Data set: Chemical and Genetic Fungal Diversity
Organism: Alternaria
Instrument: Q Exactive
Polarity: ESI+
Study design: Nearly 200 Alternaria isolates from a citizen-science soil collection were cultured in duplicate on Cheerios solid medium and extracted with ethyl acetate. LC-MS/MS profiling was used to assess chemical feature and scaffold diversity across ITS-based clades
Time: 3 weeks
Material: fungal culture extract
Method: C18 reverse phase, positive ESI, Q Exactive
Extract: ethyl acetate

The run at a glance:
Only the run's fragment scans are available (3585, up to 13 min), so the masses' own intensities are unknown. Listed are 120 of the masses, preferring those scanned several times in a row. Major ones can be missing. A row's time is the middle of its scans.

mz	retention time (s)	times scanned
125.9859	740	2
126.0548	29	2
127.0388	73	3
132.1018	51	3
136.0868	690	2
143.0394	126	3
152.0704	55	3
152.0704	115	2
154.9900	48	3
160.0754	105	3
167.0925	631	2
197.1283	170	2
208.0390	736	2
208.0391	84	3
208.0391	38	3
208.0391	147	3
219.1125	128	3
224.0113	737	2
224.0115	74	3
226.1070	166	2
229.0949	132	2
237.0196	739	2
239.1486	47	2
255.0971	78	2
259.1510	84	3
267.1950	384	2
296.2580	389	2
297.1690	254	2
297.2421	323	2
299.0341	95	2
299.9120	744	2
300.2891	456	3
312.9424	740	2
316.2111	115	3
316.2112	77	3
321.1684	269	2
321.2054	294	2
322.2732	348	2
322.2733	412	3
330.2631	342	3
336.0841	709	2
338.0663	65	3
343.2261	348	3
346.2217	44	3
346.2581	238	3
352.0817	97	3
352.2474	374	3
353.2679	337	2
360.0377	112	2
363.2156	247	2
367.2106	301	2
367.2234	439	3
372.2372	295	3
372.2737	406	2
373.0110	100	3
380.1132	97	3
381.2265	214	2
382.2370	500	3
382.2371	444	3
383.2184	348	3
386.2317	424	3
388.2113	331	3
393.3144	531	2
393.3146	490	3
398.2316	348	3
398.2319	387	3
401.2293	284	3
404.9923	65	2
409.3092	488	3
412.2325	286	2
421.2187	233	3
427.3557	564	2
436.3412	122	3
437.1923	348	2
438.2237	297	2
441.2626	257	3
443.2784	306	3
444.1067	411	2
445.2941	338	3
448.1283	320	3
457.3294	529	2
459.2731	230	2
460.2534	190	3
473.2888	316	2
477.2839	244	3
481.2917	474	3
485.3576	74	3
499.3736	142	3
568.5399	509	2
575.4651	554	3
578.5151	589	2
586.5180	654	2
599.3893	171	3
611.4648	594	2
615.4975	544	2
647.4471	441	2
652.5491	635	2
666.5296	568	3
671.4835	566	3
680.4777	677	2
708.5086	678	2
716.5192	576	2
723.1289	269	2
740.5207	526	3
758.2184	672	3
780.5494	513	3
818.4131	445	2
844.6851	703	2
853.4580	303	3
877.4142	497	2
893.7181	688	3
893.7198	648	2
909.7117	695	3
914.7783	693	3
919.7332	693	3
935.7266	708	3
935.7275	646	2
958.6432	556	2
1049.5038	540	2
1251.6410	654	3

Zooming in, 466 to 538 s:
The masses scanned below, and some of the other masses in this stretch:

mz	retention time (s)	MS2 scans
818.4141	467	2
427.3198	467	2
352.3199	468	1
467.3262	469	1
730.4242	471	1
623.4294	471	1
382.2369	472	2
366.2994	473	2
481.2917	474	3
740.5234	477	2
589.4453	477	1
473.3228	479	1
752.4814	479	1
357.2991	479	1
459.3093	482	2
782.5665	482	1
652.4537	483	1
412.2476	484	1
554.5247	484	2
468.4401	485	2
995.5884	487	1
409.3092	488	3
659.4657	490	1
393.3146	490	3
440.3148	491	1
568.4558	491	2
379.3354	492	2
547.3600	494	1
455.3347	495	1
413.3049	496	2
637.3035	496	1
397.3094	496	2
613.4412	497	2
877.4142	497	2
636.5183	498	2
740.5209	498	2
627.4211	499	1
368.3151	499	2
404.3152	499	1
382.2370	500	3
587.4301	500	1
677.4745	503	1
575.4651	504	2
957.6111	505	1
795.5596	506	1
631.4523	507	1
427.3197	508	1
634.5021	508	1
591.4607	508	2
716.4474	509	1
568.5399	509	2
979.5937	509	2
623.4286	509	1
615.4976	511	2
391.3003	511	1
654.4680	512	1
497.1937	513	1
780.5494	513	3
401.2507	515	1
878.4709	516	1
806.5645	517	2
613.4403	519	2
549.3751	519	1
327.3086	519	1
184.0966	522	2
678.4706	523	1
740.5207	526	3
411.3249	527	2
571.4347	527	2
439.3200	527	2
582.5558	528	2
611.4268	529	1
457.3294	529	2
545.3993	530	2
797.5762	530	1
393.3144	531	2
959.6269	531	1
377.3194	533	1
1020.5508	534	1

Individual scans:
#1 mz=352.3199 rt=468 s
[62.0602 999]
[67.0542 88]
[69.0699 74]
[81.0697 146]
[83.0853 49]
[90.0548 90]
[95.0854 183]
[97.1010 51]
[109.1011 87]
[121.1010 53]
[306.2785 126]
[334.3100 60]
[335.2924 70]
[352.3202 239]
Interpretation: N-acylethanolamine; NAE 20:2; C22H41NO2; [M+H]+.
Fragment ions:
- 352.3202: C22H42NO2+ precursor
- 334.3100: C22H40NO+ loss of H2O
- 306.2785: C20H36NO+ loss of C2H6O
- 109.1011: C8H13+
- 97.1010: C7H13+
- 95.0854: C7H11+
- 90.0548: C3H8NO2+
- 83.0853: C6H11+
- 81.0697: C6H9+
- 69.0699: C5H9+
- 67.0542: C5H7+
- 62.0602: C2H8NO+

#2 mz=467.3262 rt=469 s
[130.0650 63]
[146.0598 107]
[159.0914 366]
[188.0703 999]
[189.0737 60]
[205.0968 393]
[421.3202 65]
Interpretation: Likely formula C29H42N2O3 ([M+H]+, ion C29H43N2O3+).
Fragment ions:
- 421.3202: C28H41N2O+ loss of CH2O2
- 205.0968: C11H13N2O2+
- 188.0703: C11H10NO2+
- 159.0914: C10H11N2+
- 146.0598: C9H8NO+
- 130.0650: C9H8N+

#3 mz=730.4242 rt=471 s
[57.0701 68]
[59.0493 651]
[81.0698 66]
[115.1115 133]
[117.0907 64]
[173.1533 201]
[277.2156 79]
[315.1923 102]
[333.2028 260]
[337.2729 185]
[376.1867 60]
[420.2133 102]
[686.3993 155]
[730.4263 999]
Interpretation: Low-mass fragments fit 173.1533 C10H21O2+, 117.0907 C6H13O2+, 115.1115 C7H15O+, 81.0698 C6H9+, 59.0493 C3H7O+, 57.0701 C4H9+.

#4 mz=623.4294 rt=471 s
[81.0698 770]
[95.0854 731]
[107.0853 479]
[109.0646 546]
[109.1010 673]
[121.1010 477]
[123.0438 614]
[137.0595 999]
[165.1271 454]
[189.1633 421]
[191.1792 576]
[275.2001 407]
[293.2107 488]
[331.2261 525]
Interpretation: Tentative composition C39H59O6+.
Fragment ions:
- 331.2261: C21H31O3+
- 293.2107: C18H29O3+
- 275.2001: C18H27O2+
- 191.1792: C14H23+
- 189.1633: C14H21+
- 165.1271: C11H17O+
- 137.0595: C8H9O2+
- 123.0438: C7H7O2+
- 109.1010: C8H13+
- 109.0646: C7H9O+
- 107.0853: C8H11+
- 95.0854: C7H11+
- 81.0698: C6H9+

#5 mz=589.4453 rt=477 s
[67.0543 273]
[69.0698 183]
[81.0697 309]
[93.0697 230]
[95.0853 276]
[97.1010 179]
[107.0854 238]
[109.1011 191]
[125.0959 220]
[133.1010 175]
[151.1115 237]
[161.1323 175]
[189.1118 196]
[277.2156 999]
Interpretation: Composition C36H61O6+; not identified further.
Fragment ions:
- 277.2156: C18H29O2+
- 189.1118: C9H17O4+
- 161.1323: C12H17+
- 151.1115: C10H15O+
- 133.1010: C10H13+
- 125.0959: C8H13O+
- 109.1011: C8H13+
- 107.0854: C8H11+
- 97.1010: C7H13+
- 95.0853: C7H11+
- 93.0697: C7H9+
- 81.0697: C6H9+
- 69.0698: C5H9+
- 67.0543: C5H7+

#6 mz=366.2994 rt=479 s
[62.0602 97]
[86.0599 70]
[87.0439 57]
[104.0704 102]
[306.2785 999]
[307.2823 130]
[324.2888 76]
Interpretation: Likely formula C22H39NO3 ([M+H]+, ion C22H40NO3+). Likely class: Fatty Acyls.
Structure candidates for C22H39NO3 [M+H]+, most likely first:
- CCCCCC=CCC=CCCCCCCCC(=O)NCCOC(C)=O (in silico) (0.22)
- not listed (0.78)
Fragment ions:
- 324.2888: C20H38NO2+ loss of C2H2O
- 306.2785: C20H36NO+ loss of C2H4O2
- 104.0704: C4H10NO2+
- 87.0439: C4H7O2+
- 86.0599: C4H8NO+
- 62.0602: C2H8NO+

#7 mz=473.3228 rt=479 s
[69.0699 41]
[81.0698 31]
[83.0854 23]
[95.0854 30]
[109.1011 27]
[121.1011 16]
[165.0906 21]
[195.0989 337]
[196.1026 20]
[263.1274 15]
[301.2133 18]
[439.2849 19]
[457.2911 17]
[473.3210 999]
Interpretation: Likely formula C27H46O5 ([M+Na]+, ion C27H46NaO5+).
Fragment ions:
- 473.3210: C27H46NaO5+ precursor
- 457.2911: C26H42NaO5+ loss of CH4
- 301.2133: C18H30NaO2+
- 263.1274: C15H19O4+
- 195.0989: C9H16NaO3+
- 165.0906: C10H13O2+
- 109.1011: C8H13+
- 95.0854: C7H11+
- 83.0854: C6H11+
- 81.0698: C6H9+
- 69.0699: C5H9+

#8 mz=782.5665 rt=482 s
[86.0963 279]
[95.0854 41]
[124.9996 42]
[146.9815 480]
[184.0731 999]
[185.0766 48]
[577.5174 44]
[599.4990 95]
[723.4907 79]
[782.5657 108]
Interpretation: Composition C42H82NNaO8P+; not identified further. Likely class: Glycerophospholipids.
Fragment ions:
- 782.5657: C42H82NNaO8P+ precursor
- 723.4907: C39H73NaO8P+ loss of C3H9N
- 599.4990: C37H68NaO4+
- 146.9815: C2H5NaO4P+
- 95.0854: C7H11+
- 86.0963: C5H12N+

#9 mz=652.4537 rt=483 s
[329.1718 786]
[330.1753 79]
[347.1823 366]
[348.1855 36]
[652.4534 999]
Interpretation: Candidate ion formulas, none certain: C33H67NO9P+ 0.84. The first would be C33H66NO9P as [M+H]+. Assuming C33H67NO9P+: fragments: 347.1823 C13H32O8P+, 329.1718 C13H30O7P+.

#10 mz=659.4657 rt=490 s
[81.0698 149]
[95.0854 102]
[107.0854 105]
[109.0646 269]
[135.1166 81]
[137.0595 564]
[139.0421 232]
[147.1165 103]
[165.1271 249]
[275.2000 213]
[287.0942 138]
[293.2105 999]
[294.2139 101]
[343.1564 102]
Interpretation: Low-mass fragments fit 165.1271 C11H17O+, 147.1165 C11H15+, 137.0595 C8H9O2+, 135.1166 C10H15+, 109.0646 C7H9O+, 107.0854 C8H11+, 95.0854 C7H11+, 81.0698 C6H9+.

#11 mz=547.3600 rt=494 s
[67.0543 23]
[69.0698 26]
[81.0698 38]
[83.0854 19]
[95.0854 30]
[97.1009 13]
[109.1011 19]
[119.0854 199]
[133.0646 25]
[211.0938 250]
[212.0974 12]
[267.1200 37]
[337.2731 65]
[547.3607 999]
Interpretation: Tentative composition C30H52NaO7+.
Fragment ions:
- 547.3607: C30H52NaO7+ precursor
- 337.2731: C21H37O3+
- 267.1200: C12H20NaO5+
- 211.0938: C9H16NaO4+
- 133.0646: C9H9O+
- 119.0854: C9H11+
- 109.1011: C8H13+
- 97.1009: C7H13+
- 95.0854: C7H11+
- 83.0854: C6H11+
- 81.0698: C6H9+
- 69.0698: C5H9+
- 67.0543: C5H7+

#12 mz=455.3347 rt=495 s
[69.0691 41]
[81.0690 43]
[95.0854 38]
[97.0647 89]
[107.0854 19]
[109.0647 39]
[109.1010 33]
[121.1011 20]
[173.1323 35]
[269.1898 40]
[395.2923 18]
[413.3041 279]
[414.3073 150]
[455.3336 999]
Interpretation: Low-mass fragments fit 173.1323 C13H17+, 109.1010 C8H13+, 109.0647 C7H9O+, 107.0854 C8H11+, 97.0647 C6H9O+, 95.0854 C7H11+.

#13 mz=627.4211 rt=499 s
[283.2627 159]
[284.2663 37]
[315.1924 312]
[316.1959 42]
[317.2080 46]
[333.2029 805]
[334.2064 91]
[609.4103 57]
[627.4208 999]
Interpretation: Candidate ion formulas, none certain: C34H63N2O4S2+ 0.09.

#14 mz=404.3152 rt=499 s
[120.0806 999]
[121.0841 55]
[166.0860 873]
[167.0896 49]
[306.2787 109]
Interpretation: [M+H]+ of C25H41NO3; probably Phe-C16:0, CCCCCCCCCCCCCCCC(=O)NC(Cc1ccccc1)C(=O)O or a near isomer. Likely class: Carboxylic acids and derivatives.
Fragment ions:
- 306.2787: C20H36NO+ loss of C5H6O2
- 166.0860: C9H12NO2+
- 120.0806: C8H10N+

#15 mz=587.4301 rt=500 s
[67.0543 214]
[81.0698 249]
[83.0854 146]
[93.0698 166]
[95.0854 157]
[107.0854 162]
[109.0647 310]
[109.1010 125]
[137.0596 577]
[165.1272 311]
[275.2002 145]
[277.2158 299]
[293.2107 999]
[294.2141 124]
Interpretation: Tentative composition C36H59O6+.
Fragment ions:
- 293.2107: C18H29O3+
- 277.2158: C18H29O2+
- 275.2002: C18H27O2+
- 165.1272: C11H17O+
- 137.0596: C8H9O2+
- 109.1010: C8H13+
- 109.0647: C7H9O+
- 107.0854: C8H11+
- 95.0854: C7H11+
- 93.0698: C7H9+
- 83.0854: C6H11+
- 81.0698: C6H9+
- 67.0543: C5H7+

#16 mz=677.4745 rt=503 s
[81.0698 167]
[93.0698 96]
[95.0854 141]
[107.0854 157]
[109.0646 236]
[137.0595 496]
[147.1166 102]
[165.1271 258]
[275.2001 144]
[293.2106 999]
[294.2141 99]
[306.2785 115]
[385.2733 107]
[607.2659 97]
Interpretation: Low-mass fragments fit 165.1271 C11H17O+, 147.1166 C11H15+, 137.0595 C8H9O2+, 109.0646 C7H9O+, 107.0854 C8H11+, 95.0854 C7H11+, 93.0698 C7H9+, 81.0698 C6H9+.

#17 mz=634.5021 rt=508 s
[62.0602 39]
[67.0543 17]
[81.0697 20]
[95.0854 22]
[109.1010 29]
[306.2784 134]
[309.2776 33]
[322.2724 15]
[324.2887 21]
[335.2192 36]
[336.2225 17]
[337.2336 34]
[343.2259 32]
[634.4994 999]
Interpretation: Tentative composition C38H68NO6+.
Fragment ions:
- 634.4994: C38H68NO6+ precursor
- 343.2259: C22H31O3+
- 324.2887: C20H38NO2+
- 309.2776: C20H37O2+
- 306.2784: C20H36NO+
- 109.1010: C8H13+
- 95.0854: C7H11+
- 81.0697: C6H9+
- 67.0543: C5H7+
- 62.0602: C2H8NO+

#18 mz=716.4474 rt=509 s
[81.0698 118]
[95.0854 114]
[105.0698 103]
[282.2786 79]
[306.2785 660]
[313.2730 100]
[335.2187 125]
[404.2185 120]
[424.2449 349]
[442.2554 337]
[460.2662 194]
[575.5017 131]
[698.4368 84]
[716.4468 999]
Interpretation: Losses from the precursor: H2O to 698.4368. Low-mass fragments fit 105.0698 C8H9+, 95.0854 C7H11+, 81.0698 C6H9+.

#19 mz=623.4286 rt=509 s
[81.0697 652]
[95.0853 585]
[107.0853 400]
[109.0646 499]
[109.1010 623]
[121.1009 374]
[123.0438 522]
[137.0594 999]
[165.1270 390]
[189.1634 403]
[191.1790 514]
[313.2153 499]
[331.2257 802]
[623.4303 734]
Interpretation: Tentative composition C39H59O6+.
Fragment ions:
- 623.4303: C39H59O6+ precursor
- 331.2257: C21H31O3+
- 313.2153: C21H29O2+
- 191.1790: C14H23+
- 189.1634: C14H21+
- 165.1270: C11H17O+
- 137.0594: C8H9O2+
- 123.0438: C7H7O2+
- 109.1010: C8H13+
- 109.0646: C7H9O+
- 107.0853: C8H11+
- 95.0853: C7H11+
- 81.0697: C6H9+

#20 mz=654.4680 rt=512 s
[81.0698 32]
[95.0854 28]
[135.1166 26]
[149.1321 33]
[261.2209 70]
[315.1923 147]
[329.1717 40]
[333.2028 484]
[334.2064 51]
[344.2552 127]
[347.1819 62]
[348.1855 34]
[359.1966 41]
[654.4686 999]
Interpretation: Low-mass fragments fit 149.1321 C11H17+, 135.1166 C10H15+, 95.0854 C7H11+, 81.0698 C6H9+.

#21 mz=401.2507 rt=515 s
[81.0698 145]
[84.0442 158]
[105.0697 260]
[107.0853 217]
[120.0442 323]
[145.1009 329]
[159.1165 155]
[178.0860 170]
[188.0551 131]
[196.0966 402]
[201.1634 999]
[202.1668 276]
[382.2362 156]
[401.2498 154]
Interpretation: Likely formula C24H33NO4 ([M+H]+, ion C24H34NO4+). What was isolated is the M+1 isotope of that ion.

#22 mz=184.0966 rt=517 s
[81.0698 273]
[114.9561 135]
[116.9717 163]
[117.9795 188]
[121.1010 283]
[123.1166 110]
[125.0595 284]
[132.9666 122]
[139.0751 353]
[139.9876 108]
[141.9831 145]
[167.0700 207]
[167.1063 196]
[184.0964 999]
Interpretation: Composition C9H14NO3+; not identified further.

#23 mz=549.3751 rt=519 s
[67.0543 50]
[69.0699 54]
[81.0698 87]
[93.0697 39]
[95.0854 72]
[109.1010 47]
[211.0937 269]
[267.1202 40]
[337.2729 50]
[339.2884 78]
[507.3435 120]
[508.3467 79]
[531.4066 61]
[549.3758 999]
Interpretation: Tentative composition C30H54NaO7+.
Fragment ions:
- 549.3758: C30H54NaO7+ precursor
- 339.2884: C21H39O3+
- 337.2729: C21H37O3+
- 267.1202: C12H20NaO5+
- 211.0937: C9H16NaO4+
- 109.1010: C8H13+
- 95.0854: C7H11+
- 93.0697: C7H9+
- 81.0698: C6H9+
- 69.0699: C5H9+
- 67.0543: C5H7+

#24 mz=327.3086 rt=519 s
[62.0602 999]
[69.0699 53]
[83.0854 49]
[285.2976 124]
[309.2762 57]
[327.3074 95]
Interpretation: Losses from the precursor: C2H2O to 285.2976. Low-mass fragments fit 69.0699 C5H9+, 62.0602 C2H8NO+.

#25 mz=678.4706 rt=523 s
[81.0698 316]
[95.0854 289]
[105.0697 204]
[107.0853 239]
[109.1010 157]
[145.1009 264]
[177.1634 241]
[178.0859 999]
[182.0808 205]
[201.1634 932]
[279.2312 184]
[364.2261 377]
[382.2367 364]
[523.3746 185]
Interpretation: Low-mass fragments fit 145.1009 C11H13+, 109.1010 C8H13+, 107.0853 C8H11+, 105.0697 C8H9+, 95.0854 C7H11+, 81.0698 C6H9+. Candidate ion formulas, none certain: C42H64NO6+ 0.37.

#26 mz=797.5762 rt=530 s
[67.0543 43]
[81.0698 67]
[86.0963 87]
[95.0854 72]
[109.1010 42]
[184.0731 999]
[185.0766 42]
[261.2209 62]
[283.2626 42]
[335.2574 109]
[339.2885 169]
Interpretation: Tentative composition C42H83N2NaO8P+. Another ion of the same compound would help confirm this.
Fragment ions:
- 283.2626: C18H35O2+
- 261.2209: C18H29O+
- 109.1010: C8H13+
- 95.0854: C7H11+
- 86.0963: C5H12N+
- 81.0698: C6H9+
- 67.0543: C5H7+

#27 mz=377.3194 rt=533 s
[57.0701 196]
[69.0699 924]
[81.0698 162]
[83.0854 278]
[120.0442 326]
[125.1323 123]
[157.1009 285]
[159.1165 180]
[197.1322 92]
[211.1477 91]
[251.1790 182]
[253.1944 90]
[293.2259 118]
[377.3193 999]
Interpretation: Likely formula C28H44O2 ([M+H-2H2O]+, ion C28H41+).
Structure candidates for C28H44O2 [M+H-2H2O]+, most likely first:
- 5,6-Epoxyergosterol, CC(C)C(C)C=CC(C)C1CCC2C3=CC4OC45CC(O)CCC5(C)C3CCC21C (0.20)
- CC(C)C(C)C=CC(C)C1CCC2C3=CCC4(O)CC(O)CCC4(C)C3=CCC21C (in silico) (0.04)
- CC(C)C(C)C=CC(C)C1CCC2C3=CC(O)C4=CC(O)CCC4(C)C3CCC21C (in silico) (0.04)
- not listed (0.72)
Fragment ions:
- 377.3193: C28H41+ precursor
- 293.2259: C22H29+ loss of C6H12
- 253.1944: C19H25+
- 251.1790: C19H23+
- 211.1477: C16H19+
- 197.1322: C15H17+
- 159.1165: C12H15+
- 157.1009: C12H13+
- 125.1323: C9H17+
- 83.0854: C6H11+
- 81.0698: C6H9+
- 69.0699: C5H9+
- 57.0701: C4H9+

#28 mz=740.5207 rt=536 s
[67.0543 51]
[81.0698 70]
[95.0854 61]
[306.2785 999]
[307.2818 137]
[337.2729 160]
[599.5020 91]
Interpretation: Tentatively LNAPE 18:2/N-18:2, CCCCCC=CCC=CCCCCCCCC(=O)NCCOP(=O)(O)OCC(O)COC(=O)CCCCCCCC=CCC=CCCCCC or a related isomer (C41H74NO8P, [M+H]+). Likely class: Glycerophospholipids.
Fragment ions:
- 599.5020: C39H67O4+
- 337.2729: C21H37O3+
- 306.2785: C20H36NO+
- 95.0854: C7H11+
- 81.0698: C6H9+
- 67.0543: C5H7+

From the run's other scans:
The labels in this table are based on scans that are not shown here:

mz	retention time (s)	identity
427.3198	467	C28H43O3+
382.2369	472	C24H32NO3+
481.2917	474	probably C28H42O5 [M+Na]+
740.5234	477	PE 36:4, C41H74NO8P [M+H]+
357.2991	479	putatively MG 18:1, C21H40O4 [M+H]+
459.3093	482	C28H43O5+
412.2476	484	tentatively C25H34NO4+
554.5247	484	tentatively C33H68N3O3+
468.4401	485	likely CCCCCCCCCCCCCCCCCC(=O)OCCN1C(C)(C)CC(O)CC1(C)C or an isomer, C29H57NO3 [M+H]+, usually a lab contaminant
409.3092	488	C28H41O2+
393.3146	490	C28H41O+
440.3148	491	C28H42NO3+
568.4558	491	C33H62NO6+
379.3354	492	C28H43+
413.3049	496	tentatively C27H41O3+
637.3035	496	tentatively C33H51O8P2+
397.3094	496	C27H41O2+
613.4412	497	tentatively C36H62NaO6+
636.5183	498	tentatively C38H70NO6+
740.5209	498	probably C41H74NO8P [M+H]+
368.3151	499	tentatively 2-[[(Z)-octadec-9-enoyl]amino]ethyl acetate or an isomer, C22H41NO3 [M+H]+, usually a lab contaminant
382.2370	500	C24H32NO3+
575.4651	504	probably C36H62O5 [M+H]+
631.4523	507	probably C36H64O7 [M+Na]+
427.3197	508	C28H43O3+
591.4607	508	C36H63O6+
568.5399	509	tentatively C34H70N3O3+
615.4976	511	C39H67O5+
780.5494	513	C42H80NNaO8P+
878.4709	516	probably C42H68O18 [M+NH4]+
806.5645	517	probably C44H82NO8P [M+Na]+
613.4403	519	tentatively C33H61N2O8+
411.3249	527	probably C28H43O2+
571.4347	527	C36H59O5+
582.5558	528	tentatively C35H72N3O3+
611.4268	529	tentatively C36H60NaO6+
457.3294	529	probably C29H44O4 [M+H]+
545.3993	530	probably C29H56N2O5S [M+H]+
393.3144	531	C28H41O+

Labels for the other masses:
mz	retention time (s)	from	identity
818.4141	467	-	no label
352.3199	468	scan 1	NAE 20:2, C22H41NO2 [M+H]+
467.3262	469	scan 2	probably C29H42N2O3 [M+H]+
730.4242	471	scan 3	no label
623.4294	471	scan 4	tentatively C39H59O6+
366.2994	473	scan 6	probably C22H39NO3 [M+H]+
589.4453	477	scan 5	C36H61O6+
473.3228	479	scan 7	probably C27H46O5 [M+Na]+
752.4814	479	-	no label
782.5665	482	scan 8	C42H82NNaO8P+
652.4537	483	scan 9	no label
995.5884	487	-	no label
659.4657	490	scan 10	no label
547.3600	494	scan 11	tentatively C30H52NaO7+
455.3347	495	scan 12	no label
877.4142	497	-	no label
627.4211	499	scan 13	no label
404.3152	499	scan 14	likely Phe-C16:0 or an isomer, C25H41NO3 [M+H]+
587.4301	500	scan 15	tentatively C36H59O6+
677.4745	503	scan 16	no label
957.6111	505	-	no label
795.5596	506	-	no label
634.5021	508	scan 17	tentatively C38H68NO6+
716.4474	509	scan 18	no label
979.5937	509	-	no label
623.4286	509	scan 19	tentatively C39H59O6+
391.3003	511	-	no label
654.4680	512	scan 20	no label
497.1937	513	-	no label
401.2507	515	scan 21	perhaps an isotope peak of C24H34NO4+
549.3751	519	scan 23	tentatively C30H54NaO7+
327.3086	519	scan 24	no label
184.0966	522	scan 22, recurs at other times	probably C9H14NO3+ (perhaps background, or a peak's tail)
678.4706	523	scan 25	no label
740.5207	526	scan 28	tentatively LNAPE 18:2/N-18:2 or an isomer, C41H74NO8P [M+H]+
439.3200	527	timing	probably [M+H-H2O]+ of the molecule that gives 457.3294 (C29H44O4)
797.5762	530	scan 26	tentatively C42H83N2NaO8P+
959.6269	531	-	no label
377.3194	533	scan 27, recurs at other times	probably C28H44O2 [M+H-2H2O]+ (perhaps background, or a peak's tail)
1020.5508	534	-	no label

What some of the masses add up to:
- At 529 s, 2 masses probably come from one molecule, C29H44O4: 457.3294 [M+H]+ and 439.3200 [M+H-H2O]+.